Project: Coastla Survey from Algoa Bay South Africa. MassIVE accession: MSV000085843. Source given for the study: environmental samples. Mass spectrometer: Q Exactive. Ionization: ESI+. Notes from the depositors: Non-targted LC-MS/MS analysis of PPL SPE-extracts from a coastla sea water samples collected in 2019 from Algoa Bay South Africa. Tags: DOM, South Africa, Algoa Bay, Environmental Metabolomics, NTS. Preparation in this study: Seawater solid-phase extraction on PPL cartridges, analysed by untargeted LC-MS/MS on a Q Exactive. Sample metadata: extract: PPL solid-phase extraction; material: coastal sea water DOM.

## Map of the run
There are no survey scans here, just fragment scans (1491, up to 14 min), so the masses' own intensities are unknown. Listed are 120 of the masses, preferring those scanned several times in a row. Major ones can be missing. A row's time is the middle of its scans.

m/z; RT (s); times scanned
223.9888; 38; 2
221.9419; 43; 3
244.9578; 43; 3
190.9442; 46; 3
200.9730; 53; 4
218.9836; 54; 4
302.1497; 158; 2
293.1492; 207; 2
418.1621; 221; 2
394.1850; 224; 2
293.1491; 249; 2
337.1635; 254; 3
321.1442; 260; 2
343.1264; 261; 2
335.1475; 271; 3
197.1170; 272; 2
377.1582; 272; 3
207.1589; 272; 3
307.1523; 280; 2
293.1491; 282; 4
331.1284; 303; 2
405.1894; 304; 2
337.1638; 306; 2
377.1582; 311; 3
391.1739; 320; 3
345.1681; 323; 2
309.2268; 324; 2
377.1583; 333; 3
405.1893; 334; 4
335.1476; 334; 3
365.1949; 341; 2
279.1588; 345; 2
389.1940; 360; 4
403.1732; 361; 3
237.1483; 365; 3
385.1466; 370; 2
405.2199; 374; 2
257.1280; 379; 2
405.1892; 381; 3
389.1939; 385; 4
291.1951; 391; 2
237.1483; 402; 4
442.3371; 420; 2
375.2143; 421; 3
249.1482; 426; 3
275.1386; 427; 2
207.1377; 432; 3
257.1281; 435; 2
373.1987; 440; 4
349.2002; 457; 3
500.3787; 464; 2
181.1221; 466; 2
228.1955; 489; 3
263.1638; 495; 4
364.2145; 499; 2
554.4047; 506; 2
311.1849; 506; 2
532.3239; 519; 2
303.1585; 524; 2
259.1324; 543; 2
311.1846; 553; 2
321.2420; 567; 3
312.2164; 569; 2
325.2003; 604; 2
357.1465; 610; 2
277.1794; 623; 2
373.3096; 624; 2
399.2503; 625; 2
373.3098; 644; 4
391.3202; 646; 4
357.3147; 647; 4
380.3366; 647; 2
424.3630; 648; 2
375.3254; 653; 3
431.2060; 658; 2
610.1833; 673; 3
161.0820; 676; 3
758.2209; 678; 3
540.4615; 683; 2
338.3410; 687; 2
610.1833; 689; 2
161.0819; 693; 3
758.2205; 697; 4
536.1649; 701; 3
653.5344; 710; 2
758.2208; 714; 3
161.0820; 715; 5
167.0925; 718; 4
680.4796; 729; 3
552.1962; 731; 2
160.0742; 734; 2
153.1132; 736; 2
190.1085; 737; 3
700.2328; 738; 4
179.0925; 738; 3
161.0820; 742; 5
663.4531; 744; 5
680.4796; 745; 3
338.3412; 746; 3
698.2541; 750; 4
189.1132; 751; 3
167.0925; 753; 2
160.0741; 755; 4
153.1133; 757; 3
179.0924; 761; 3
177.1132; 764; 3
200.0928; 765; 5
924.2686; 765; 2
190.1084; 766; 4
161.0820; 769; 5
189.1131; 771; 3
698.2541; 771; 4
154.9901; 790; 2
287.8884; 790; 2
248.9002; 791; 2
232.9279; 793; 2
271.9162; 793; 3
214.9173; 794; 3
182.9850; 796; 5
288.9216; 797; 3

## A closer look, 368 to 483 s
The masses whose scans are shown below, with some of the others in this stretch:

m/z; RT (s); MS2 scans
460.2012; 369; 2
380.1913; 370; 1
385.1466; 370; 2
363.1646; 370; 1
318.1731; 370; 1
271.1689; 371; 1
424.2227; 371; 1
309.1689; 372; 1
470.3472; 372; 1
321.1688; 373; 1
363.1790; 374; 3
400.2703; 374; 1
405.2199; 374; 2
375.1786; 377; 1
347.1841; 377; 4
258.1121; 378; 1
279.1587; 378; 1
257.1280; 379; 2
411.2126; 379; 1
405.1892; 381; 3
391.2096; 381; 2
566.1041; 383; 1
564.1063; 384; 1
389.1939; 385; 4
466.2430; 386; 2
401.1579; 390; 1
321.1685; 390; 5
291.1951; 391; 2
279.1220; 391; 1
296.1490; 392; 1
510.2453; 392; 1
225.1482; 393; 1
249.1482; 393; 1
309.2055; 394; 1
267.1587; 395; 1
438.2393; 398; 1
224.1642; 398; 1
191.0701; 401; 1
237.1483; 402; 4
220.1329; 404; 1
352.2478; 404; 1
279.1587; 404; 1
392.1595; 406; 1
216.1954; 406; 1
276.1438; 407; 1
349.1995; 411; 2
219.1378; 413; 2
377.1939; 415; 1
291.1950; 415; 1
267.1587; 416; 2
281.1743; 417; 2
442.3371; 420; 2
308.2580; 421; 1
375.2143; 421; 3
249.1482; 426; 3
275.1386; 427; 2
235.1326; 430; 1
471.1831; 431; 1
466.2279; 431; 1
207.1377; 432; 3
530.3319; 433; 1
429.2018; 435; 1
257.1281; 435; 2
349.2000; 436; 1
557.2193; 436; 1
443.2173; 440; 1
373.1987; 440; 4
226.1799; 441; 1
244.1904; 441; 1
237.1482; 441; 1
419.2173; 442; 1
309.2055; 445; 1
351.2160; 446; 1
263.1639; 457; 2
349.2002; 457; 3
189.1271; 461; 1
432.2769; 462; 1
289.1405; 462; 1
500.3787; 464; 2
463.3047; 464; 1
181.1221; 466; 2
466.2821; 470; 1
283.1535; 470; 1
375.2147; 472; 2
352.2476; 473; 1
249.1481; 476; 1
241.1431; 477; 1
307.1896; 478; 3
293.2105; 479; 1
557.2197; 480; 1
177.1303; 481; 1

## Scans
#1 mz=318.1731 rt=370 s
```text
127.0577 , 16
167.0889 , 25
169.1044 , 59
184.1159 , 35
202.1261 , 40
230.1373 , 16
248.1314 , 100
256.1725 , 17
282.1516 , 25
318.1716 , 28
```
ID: Likely formula C15H27NO4S ([M+H]+, ion C15H28NO4S+).
Peaks:
- 127.0577 C7H11S+
- 167.0889 C10H15S+
- 169.1044 C10H17S+
- 184.1159 C10H18NS+
- 202.1261 C10H20NOS+
- 248.1314 C11H22NO3S+ (loss of C4H6O)
- 256.1725 C14H26NOS+ (loss of CH2O3)
- 318.1716 C15H28NO4S+ precursor

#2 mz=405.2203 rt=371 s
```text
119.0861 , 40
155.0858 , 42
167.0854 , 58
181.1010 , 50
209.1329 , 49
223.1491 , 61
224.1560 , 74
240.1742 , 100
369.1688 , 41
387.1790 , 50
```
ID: Small ions: 155.0858 C12H11+, 119.0861 C9H11+. Formula: undetermined. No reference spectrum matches.

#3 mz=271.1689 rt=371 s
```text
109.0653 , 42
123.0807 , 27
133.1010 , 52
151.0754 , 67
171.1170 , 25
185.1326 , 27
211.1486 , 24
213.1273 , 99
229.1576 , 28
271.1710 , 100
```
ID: The ion is C18H23O2+.
Peaks:
- 109.0653 C7H9O+
- 123.0807 C8H11O+
- 151.0754 C9H11O2+
- 171.1170 C13H15+
- 185.1326 C14H17+ (loss of C4H6O2)
- 211.1486 C16H19+ (loss of C2H4O2)
- 213.1273 C15H17O+ (loss of C3H6O)
- 271.1710 C18H23O2+ precursor

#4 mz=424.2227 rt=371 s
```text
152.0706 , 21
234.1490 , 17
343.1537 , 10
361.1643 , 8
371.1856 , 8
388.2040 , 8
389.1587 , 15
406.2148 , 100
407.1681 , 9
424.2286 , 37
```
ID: Small ions: 152.0706 C8H10NO2+. Formula: undetermined. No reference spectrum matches.

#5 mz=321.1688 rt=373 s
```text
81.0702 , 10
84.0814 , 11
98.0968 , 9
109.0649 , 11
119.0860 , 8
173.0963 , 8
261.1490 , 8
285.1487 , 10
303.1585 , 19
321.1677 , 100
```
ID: Losses from the precursor: H2O to 303.1585, 2 H2O to 285.1487, C2H4O2 to 261.1490. Small ions: 119.0860 C9H11+, 109.0649 C7H9O+, 98.0968 C6H12N+, 84.0814 C5H10N+, 81.0702 C6H9+. Formula: undetermined. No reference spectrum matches.

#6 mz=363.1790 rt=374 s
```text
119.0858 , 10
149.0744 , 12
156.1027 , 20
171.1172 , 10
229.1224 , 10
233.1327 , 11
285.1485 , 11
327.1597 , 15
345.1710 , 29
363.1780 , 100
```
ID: Losses from the precursor: 2 H2O to 327.1597. Small ions: 171.1172 C13H15+, 156.1027 C8H14NO2+, 119.0858 C9H11+. Formula: undetermined. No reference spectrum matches.

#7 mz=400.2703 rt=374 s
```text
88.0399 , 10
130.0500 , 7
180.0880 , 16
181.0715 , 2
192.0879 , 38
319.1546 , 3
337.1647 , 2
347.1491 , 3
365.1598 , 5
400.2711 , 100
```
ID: Small ions: 130.0500 C5H8NO3+, 88.0399 C3H6NO2+. Formula: undetermined. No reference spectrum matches.

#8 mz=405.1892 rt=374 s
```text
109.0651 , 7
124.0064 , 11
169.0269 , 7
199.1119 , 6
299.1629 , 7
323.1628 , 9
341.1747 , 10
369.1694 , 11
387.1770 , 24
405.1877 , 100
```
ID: Losses from the precursor: 2 H2O to 369.1694, CH2O2 + H2O to 341.1747. Small ions: 109.0651 C7H9O+. Formula: undetermined. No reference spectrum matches.

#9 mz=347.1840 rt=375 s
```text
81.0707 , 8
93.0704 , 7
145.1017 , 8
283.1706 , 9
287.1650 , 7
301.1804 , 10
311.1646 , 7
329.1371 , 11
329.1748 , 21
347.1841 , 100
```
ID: Tentative composition C20H27O5+.
Peaks:
- 81.0707 C6H9+
- 93.0704 C7H9+
- 283.1706 C19H23O2+ (loss of CH2O2 + H2O)
- 287.1650 C18H23O3+ (loss of C2H4O2)
- 301.1804 C19H25O3+ (loss of CH2O2)
- 311.1646 C20H23O3+ (loss of 2 H2O)
- 329.1748 C20H25O4+ (loss of H2O)
- 347.1841 C20H27O5+ precursor

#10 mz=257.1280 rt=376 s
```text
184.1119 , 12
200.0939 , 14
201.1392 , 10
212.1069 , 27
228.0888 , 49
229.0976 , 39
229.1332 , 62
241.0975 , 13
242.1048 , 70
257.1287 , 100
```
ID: The ion is C15H17N2O2+.
Peaks:
- 184.1119 C13H14N+ (loss of C2H3NO2)
- 200.0939 C12H12N2O+•
- 201.1392 C13H17N2+ (loss of C2O2)
- 212.1069 C14H14NO+ (loss of CH3NO)
- 228.0888 C13H12N2O2+•
- 229.0976 C13H13N2O2+ (loss of C2H4)
- 229.1332 C14H17N2O+ (loss of CO)
- 241.0975 C14H13N2O2+ (loss of CH4)
- 242.1048 C14H14N2O2+•
- 257.1287 C15H17N2O2+ precursor

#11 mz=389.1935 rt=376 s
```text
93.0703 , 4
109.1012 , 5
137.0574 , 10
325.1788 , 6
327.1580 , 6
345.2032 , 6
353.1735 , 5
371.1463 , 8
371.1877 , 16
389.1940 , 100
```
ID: Tentative composition C20H30NaO6+.
Peaks:
- 93.0703 C7H9+
- 109.1012 C8H13+
- 137.0574 C6H10NaO2+
- 325.1788 C19H26NaO3+ (loss of CH2O2 + H2O)
- 327.1580 C18H24NaO4+ (loss of C2H6O2)
- 345.2032 C19H30NaO4+ (loss of CO2)
- 389.1940 C20H30NaO6+ precursor

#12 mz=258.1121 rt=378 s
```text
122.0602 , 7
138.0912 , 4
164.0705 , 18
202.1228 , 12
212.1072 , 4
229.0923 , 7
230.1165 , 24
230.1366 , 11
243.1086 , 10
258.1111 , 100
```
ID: Losses from the precursor: CH2O2 to 212.1072. Small ions: 138.0912 C8H12NO+, 122.0602 C7H8NO+. Formula: undetermined. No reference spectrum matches.

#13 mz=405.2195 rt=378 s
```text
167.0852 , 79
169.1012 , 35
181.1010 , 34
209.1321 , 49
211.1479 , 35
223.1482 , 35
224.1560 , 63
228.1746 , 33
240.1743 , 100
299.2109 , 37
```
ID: Small ions: 169.1012 C13H13+. Formula: undetermined. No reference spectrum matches.

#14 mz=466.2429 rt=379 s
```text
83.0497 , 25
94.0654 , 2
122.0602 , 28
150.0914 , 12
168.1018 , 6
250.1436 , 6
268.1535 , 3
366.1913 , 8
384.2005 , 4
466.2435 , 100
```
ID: The ion is C24H36NO8+.
Peaks:
- 83.0497 C5H7O+
- 94.0654 C6H8N+
- 122.0602 C7H8NO+
- 150.0914 C9H12NO+
- 168.1018 C9H14NO2+
- 250.1436 C14H20NO3+
- 366.1913 C19H28NO6+
- 466.2435 C24H36NO8+ precursor

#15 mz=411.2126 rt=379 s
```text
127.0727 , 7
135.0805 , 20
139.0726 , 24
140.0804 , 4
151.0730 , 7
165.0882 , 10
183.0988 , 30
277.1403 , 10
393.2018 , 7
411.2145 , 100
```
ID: Likely formula C21H26N6O3 ([M+H]+, ion C21H27N6O3+).
Ranked candidates for C21H26N6O3 [M+H]+:
- CC(C)(c1ccc(O)cc1)c1ccc(OCC(O)CNc2nc(N)nc(N)n2)cc1 (in silico): 21%
- none of these: 79%
Peaks:
- 135.0805 C9H11O+
- 165.0882 C6H9N6+
- 183.0988 C6H11N6O+
- 277.1403 C12H17N6O2+
- 411.2145 C21H27N6O3+ precursor

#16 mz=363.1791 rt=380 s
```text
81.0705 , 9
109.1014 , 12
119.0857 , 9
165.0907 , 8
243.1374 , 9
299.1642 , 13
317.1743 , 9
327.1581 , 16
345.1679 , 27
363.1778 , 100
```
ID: Losses from the precursor: 2 H2O to 327.1581, CH2O2 to 317.1743, CH2O2 + H2O to 299.1642. Small ions: 119.0857 C9H11+, 109.1014 C8H13+, 81.0705 C6H9+. Formula: undetermined. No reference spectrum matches.

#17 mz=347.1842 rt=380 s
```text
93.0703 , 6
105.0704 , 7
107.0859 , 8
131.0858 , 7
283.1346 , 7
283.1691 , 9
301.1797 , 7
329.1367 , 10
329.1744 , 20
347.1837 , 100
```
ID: Losses from the precursor: H2O to 329.1744, CH2O2 to 301.1797, CH2O2 + H2O to 283.1691. Small ions: 131.0858 C10H11+, 107.0859 C8H11+, 105.0704 C8H9+, 93.0703 C7H9+. Formula: undetermined. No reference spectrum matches.

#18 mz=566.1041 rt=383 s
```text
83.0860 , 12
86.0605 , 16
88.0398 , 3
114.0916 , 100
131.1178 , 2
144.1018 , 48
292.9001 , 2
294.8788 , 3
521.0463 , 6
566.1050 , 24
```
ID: Small ions: 144.1018 C7H14NO2+, 114.0916 C6H12NO+, 86.0605 C4H8NO+, 83.0860 C6H11+. Formula: undetermined. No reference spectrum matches.

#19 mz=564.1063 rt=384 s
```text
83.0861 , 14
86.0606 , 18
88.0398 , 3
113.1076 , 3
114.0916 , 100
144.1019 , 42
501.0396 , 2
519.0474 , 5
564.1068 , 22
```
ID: Small ions: 144.1019 C7H14NO2+, 114.0916 C6H12NO+, 86.0606 C4H8NO+, 83.0861 C6H11+. Candidate ion formulas, none certain: C16H27N3O17P+, score 0.11. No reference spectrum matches.

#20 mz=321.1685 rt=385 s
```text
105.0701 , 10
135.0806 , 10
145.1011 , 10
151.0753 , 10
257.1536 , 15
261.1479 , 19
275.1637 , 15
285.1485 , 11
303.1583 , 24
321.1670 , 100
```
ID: Losses from the precursor: H2O to 303.1583, CH2O2 to 275.1637, C2H4O2 to 261.1479, CH2O2 + H2O to 257.1536. Small ions: 135.0806 C9H11O+, 105.0701 C8H9+. Formula: undetermined. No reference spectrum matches.

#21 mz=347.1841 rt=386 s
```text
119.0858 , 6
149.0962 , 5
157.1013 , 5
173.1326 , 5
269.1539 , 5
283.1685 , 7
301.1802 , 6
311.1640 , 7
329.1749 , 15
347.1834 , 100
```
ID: Losses from the precursor: H2O to 329.1749, 2 H2O to 311.1640, CH2O2 to 301.1802, CH2O2 + H2O to 283.1685. Small ions: 173.1326 C13H17+, 157.1013 C12H13+, 149.0962 C10H13O+, 119.0858 C9H11+. Formula: undetermined. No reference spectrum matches.

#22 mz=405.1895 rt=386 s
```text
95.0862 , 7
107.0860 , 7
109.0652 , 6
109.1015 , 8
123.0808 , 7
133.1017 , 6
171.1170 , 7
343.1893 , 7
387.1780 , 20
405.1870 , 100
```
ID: Small ions: 171.1170 C13H15+, 123.0808 C8H11O+, 109.1015 C8H13+, 109.0652 C7H9O+, 107.0860 C8H11+. Formula: undetermined. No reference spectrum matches.

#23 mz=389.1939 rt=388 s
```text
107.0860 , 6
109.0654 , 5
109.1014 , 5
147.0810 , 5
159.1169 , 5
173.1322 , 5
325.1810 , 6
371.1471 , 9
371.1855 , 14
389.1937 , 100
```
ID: Losses from the precursor: H2O to 371.1855. Small ions: 173.1322 C13H17+, 159.1169 C12H15+, 109.1014 C8H13+, 109.0654 C7H9O+, 107.0860 C8H11+. Formula: undetermined. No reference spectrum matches.

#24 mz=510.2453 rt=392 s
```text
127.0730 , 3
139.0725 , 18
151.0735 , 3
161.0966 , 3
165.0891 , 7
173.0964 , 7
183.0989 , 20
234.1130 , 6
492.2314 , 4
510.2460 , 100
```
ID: Tentative composition C25H32N7O5+.
Ranked candidates for C25H31N7O5 [M+H]+:
- CC(C)(c1ccc(OCC(O)CNc2nc(N)nc(N)n2)cc1)c1ccc(OCC2CNC(=O)O2)cc1 (in silico): 19%
- none of these: 81%
Peaks:
- 161.0966 C11H13O+
- 165.0891 C6H9N6+
- 173.0964 C12H13O+
- 183.0989 C6H11N6O+
- 234.1130 C13H16NO3+
- 510.2460 C25H32N7O5+ precursor

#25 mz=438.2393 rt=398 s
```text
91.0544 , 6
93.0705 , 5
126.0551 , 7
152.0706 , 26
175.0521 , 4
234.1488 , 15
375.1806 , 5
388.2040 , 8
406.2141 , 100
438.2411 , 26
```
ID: Losses from the precursor: CH4O to 406.2141. Small ions: 152.0706 C8H10NO2+, 126.0551 C6H8NO2+, 91.0544 C7H7+. Formula: undetermined. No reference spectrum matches.

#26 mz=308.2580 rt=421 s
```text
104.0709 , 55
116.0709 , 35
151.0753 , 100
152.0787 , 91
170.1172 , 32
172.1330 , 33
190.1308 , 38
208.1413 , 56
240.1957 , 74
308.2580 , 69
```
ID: Tentative composition C19H34NO2+.
Peaks:
- 104.0709 C4H10NO2+
- 116.0709 C5H10NO2+
- 151.0753 C9H11O2+
- 170.1172 C9H16NO2+
- 172.1330 C9H18NO2+
- 240.1957 C14H26NO2+ (loss of C5H8)
- 308.2580 C19H34NO2+ precursor

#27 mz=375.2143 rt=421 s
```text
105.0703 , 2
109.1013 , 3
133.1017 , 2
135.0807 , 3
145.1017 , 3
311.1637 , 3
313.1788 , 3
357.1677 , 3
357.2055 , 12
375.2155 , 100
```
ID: Tentative composition C20H32NaO5+. A better scan would help confirm this.
Peaks:
- 105.0703 C8H9+
- 109.1013 C8H13+
- 135.0807 C9H11O+
- 313.1788 C18H26NaO3+ (loss of C2H6O2)
- 375.2155 C20H32NaO5+ precursor

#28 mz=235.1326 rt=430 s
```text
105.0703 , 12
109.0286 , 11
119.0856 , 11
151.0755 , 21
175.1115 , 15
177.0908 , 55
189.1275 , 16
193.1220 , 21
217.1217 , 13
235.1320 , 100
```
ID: Likely formula C14H18O3 ([M+H]+, ion C14H19O3+).
Peaks:
- 105.0703 C8H9+
- 109.0286 C6H5O2+
- 119.0856 C9H11+
- 151.0755 C9H11O2+ (loss of C5H8O)
- 175.1115 C12H15O+ (loss of C2H4O2)
- 177.0908 C11H13O2+ (loss of C3H6O)
- 189.1275 C13H17O+ (loss of CH2O2)
- 193.1220 C12H17O2+ (loss of C2H2O)
- 235.1320 C14H19O3+ precursor

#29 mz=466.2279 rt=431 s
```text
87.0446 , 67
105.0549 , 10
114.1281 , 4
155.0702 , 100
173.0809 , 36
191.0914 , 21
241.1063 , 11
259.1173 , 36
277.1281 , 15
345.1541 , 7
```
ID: Likely CC(O)CC(=O)OC(C)CC(=O)OC(C)CC(=O)OC(C)CC(=O)OC(C)CC(=O)O (C20H32O11, [M+NH4]+). Class: Carboxylic acids and derivatives.
Ranked candidates for C20H32O11 [M+NH4]+:
- CC(O)CC(=O)OC(C)CC(=O)OC(C)CC(=O)OC(C)CC(=O)OC(C)CC(=O)O: 73%
- none of these: 27%
Peaks:
- 87.0446 C4H7O2+
- 105.0549 C4H9O3+
- 155.0702 C8H11O3+
- 173.0809 C8H13O4+
- 191.0914 C8H15O5+
- 259.1173 C12H19O6+
- 277.1281 C12H21O7+
- 345.1541 C16H25O8+

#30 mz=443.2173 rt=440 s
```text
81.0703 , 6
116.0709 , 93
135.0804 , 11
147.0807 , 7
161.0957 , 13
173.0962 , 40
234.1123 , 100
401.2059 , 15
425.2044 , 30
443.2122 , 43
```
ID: The ion is C24H31N2O6+. Class: Benzene and substituted derivatives. A better scan would help confirm this.
Peaks:
- 81.0703 C6H9+
- 116.0709 C5H10NO2+
- 135.0804 C9H11O+
- 147.0807 C10H11O+
- 161.0957 C11H13O+
- 173.0962 C12H13O+
- 234.1123 C13H16NO3+

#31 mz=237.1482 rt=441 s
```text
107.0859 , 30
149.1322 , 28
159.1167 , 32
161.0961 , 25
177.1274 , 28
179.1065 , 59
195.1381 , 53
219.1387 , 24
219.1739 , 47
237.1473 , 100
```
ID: Losses from the precursor: H2O to 219.1387, C2H2O to 195.1381, C2H4O2 to 177.1274. Small ions: 159.1167 C12H15+, 107.0859 C8H11+. Formula: undetermined. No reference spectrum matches.

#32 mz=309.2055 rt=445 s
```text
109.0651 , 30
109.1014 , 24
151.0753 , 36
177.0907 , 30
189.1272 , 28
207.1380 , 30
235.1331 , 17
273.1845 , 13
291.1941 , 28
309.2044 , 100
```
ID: Losses from the precursor: 2 H2O to 273.1845. Small ions: 109.1014 C8H13+, 109.0651 C7H9O+. Formula: undetermined. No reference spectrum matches.

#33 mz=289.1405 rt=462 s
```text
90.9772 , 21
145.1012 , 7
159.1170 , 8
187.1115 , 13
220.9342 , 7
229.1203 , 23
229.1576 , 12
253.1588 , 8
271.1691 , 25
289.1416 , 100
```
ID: Likely formula C15H22O4 ([M+Na]+, ion C15H22NaO4+). This ion alone may not settle the call.
Peaks:
- 159.1170 C12H15+
- 187.1115 C13H15O+
- 229.1203 C13H18NaO2+ (loss of C2H4O2)
- 289.1416 C15H22NaO4+ precursor

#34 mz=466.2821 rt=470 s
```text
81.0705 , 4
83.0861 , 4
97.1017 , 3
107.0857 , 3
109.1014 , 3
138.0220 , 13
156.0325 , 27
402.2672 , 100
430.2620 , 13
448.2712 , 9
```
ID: Losses from the precursor: 2 H2O to 430.2620, CH2O2 + H2O to 402.2672. Candidate ion formulas, none certain: C24H41N3O4P+, score 0.25; C22H44NO7S+, score 0.23. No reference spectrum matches.

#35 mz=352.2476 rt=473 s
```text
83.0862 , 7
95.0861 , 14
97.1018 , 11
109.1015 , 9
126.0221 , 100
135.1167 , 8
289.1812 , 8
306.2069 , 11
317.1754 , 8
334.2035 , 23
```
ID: Tentative composition C20H34NO4+. Some main peaks are unassigned, so the spectrum may be mixed.

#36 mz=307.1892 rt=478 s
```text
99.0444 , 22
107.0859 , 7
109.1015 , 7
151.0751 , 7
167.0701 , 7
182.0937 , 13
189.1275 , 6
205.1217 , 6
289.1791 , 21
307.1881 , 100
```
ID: Losses from the precursor: H2O to 289.1791. Small ions: 109.1015 C8H13+, 107.0859 C8H11+, 99.0444 C5H7O2+. Formula: undetermined. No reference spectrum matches.

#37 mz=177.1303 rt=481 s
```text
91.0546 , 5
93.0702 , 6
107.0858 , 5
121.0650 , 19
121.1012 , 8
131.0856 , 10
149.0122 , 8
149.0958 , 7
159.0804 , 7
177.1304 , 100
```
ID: Formula: undetermined. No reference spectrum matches.

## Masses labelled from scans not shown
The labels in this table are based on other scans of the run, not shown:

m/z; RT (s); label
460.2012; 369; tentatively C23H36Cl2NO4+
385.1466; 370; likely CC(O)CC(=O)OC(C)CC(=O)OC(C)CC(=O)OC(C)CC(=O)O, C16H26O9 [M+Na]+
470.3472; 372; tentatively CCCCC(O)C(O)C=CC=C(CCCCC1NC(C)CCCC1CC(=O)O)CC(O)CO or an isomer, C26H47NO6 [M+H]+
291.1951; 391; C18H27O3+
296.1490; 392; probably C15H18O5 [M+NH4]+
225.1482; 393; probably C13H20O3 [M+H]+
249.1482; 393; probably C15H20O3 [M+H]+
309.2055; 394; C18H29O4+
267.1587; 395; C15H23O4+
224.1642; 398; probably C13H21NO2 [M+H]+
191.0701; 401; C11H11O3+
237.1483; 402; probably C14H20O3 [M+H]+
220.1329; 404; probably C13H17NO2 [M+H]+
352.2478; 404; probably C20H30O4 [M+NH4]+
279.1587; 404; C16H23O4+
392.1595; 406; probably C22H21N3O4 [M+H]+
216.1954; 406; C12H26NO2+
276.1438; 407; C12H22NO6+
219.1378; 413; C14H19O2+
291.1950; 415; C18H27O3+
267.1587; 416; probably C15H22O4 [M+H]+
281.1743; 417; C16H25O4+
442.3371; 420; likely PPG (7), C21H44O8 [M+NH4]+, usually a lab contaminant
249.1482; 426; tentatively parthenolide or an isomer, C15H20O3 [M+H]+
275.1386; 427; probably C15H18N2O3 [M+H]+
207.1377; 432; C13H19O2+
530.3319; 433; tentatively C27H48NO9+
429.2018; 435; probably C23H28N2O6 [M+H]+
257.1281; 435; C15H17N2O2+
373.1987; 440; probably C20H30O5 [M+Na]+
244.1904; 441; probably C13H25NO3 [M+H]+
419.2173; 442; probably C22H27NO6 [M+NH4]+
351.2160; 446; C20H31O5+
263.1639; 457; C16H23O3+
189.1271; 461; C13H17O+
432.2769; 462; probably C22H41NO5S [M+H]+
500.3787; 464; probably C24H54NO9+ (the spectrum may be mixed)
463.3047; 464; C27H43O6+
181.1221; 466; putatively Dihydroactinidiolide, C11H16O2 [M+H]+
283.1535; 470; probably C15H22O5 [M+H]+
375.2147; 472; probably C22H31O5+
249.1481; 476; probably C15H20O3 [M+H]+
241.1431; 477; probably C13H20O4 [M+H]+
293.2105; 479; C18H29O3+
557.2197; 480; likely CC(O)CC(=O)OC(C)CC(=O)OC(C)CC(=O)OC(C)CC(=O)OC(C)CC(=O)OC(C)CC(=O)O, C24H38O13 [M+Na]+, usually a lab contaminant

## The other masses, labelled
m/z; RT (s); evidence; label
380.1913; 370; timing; probably [M+NH4]+ of the molecule that gives 385.1466 (C16H26O9)
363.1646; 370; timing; probably [M+H]+ of the molecule that gives 385.1466 (C16H26O9)
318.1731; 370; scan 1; probably C15H27NO4S [M+H]+
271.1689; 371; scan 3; C18H23O2+
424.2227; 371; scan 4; unlabelled
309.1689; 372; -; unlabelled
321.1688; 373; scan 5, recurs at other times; unlabelled (perhaps background, or a peak's tail)
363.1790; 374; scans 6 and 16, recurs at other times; unlabelled (perhaps background, or a peak's tail)
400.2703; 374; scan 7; unlabelled
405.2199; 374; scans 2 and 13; unlabelled
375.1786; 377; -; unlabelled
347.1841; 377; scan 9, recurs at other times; tentatively C20H27O5+ (perhaps background, or a peak's tail)
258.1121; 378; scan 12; unlabelled
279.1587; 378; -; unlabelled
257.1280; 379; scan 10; C15H17N2O2+
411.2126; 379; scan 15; probably C21H26N6O3 [M+H]+
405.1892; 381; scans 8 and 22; unlabelled
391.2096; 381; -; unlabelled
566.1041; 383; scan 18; unlabelled
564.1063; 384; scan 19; unlabelled
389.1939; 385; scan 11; tentatively C20H30NaO6+
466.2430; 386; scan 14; C24H36NO8+
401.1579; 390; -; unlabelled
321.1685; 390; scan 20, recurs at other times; unlabelled (perhaps background, or a peak's tail)
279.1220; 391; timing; probably [M+H]+ of the molecule that gives 296.1490 (C15H18O5)
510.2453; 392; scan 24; tentatively C25H32N7O5+
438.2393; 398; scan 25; unlabelled
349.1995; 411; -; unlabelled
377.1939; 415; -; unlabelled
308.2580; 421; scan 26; tentatively C19H34NO2+
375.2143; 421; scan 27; tentatively C20H32NaO5+
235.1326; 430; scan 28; probably C14H18O3 [M+H]+
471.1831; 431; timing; probably [M+Na]+ of the molecule that gives 466.2279 (C20H32O11)
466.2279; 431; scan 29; likely CC(O)CC(=O)OC(C)CC(=O)OC(C)CC(=O)OC(C)CC(=O)OC(C)CC(=O)O, C20H32O11 [M+NH4]+
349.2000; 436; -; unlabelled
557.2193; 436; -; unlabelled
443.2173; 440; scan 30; probably C24H31N2O6+
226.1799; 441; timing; probably [M+H-H2O]+ of the molecule that gives 244.1904 (C13H25NO3)
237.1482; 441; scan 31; unlabelled
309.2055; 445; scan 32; unlabelled
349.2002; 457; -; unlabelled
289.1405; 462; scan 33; probably C15H22O4 [M+Na]+
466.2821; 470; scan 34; unlabelled
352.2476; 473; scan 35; tentatively C20H34NO4+ (the spectrum may be mixed)
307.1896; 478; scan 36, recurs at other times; unlabelled (perhaps background, or a peak's tail)
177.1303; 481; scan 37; unlabelled

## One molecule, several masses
- At 370 s, 3 masses probably come from one molecule, likely CC(O)CC(=O)OC(C)CC(=O)OC(C)CC(=O)OC(C)CC(=O)O (C16H26O9): 385.1466 [M+Na]+, 363.1646 [M+H]+ and 380.1913 [M+NH4]+.
- At 392 s, 2 masses probably come from one molecule, C15H18O5: 296.1490 [M+NH4]+ and 279.1220 [M+H]+.
- At 431 s, 2 masses probably come from one molecule, likely CC(O)CC(=O)OC(C)CC(=O)OC(C)CC(=O)OC(C)CC(=O)OC(C)CC(=O)O (C20H32O11): 466.2279 [M+NH4]+ and 471.1831 [M+Na]+.
- At 441 s, 2 masses probably come from one molecule, C13H25NO3: 244.1904 [M+H]+ and 226.1799 [M+H-H2O]+.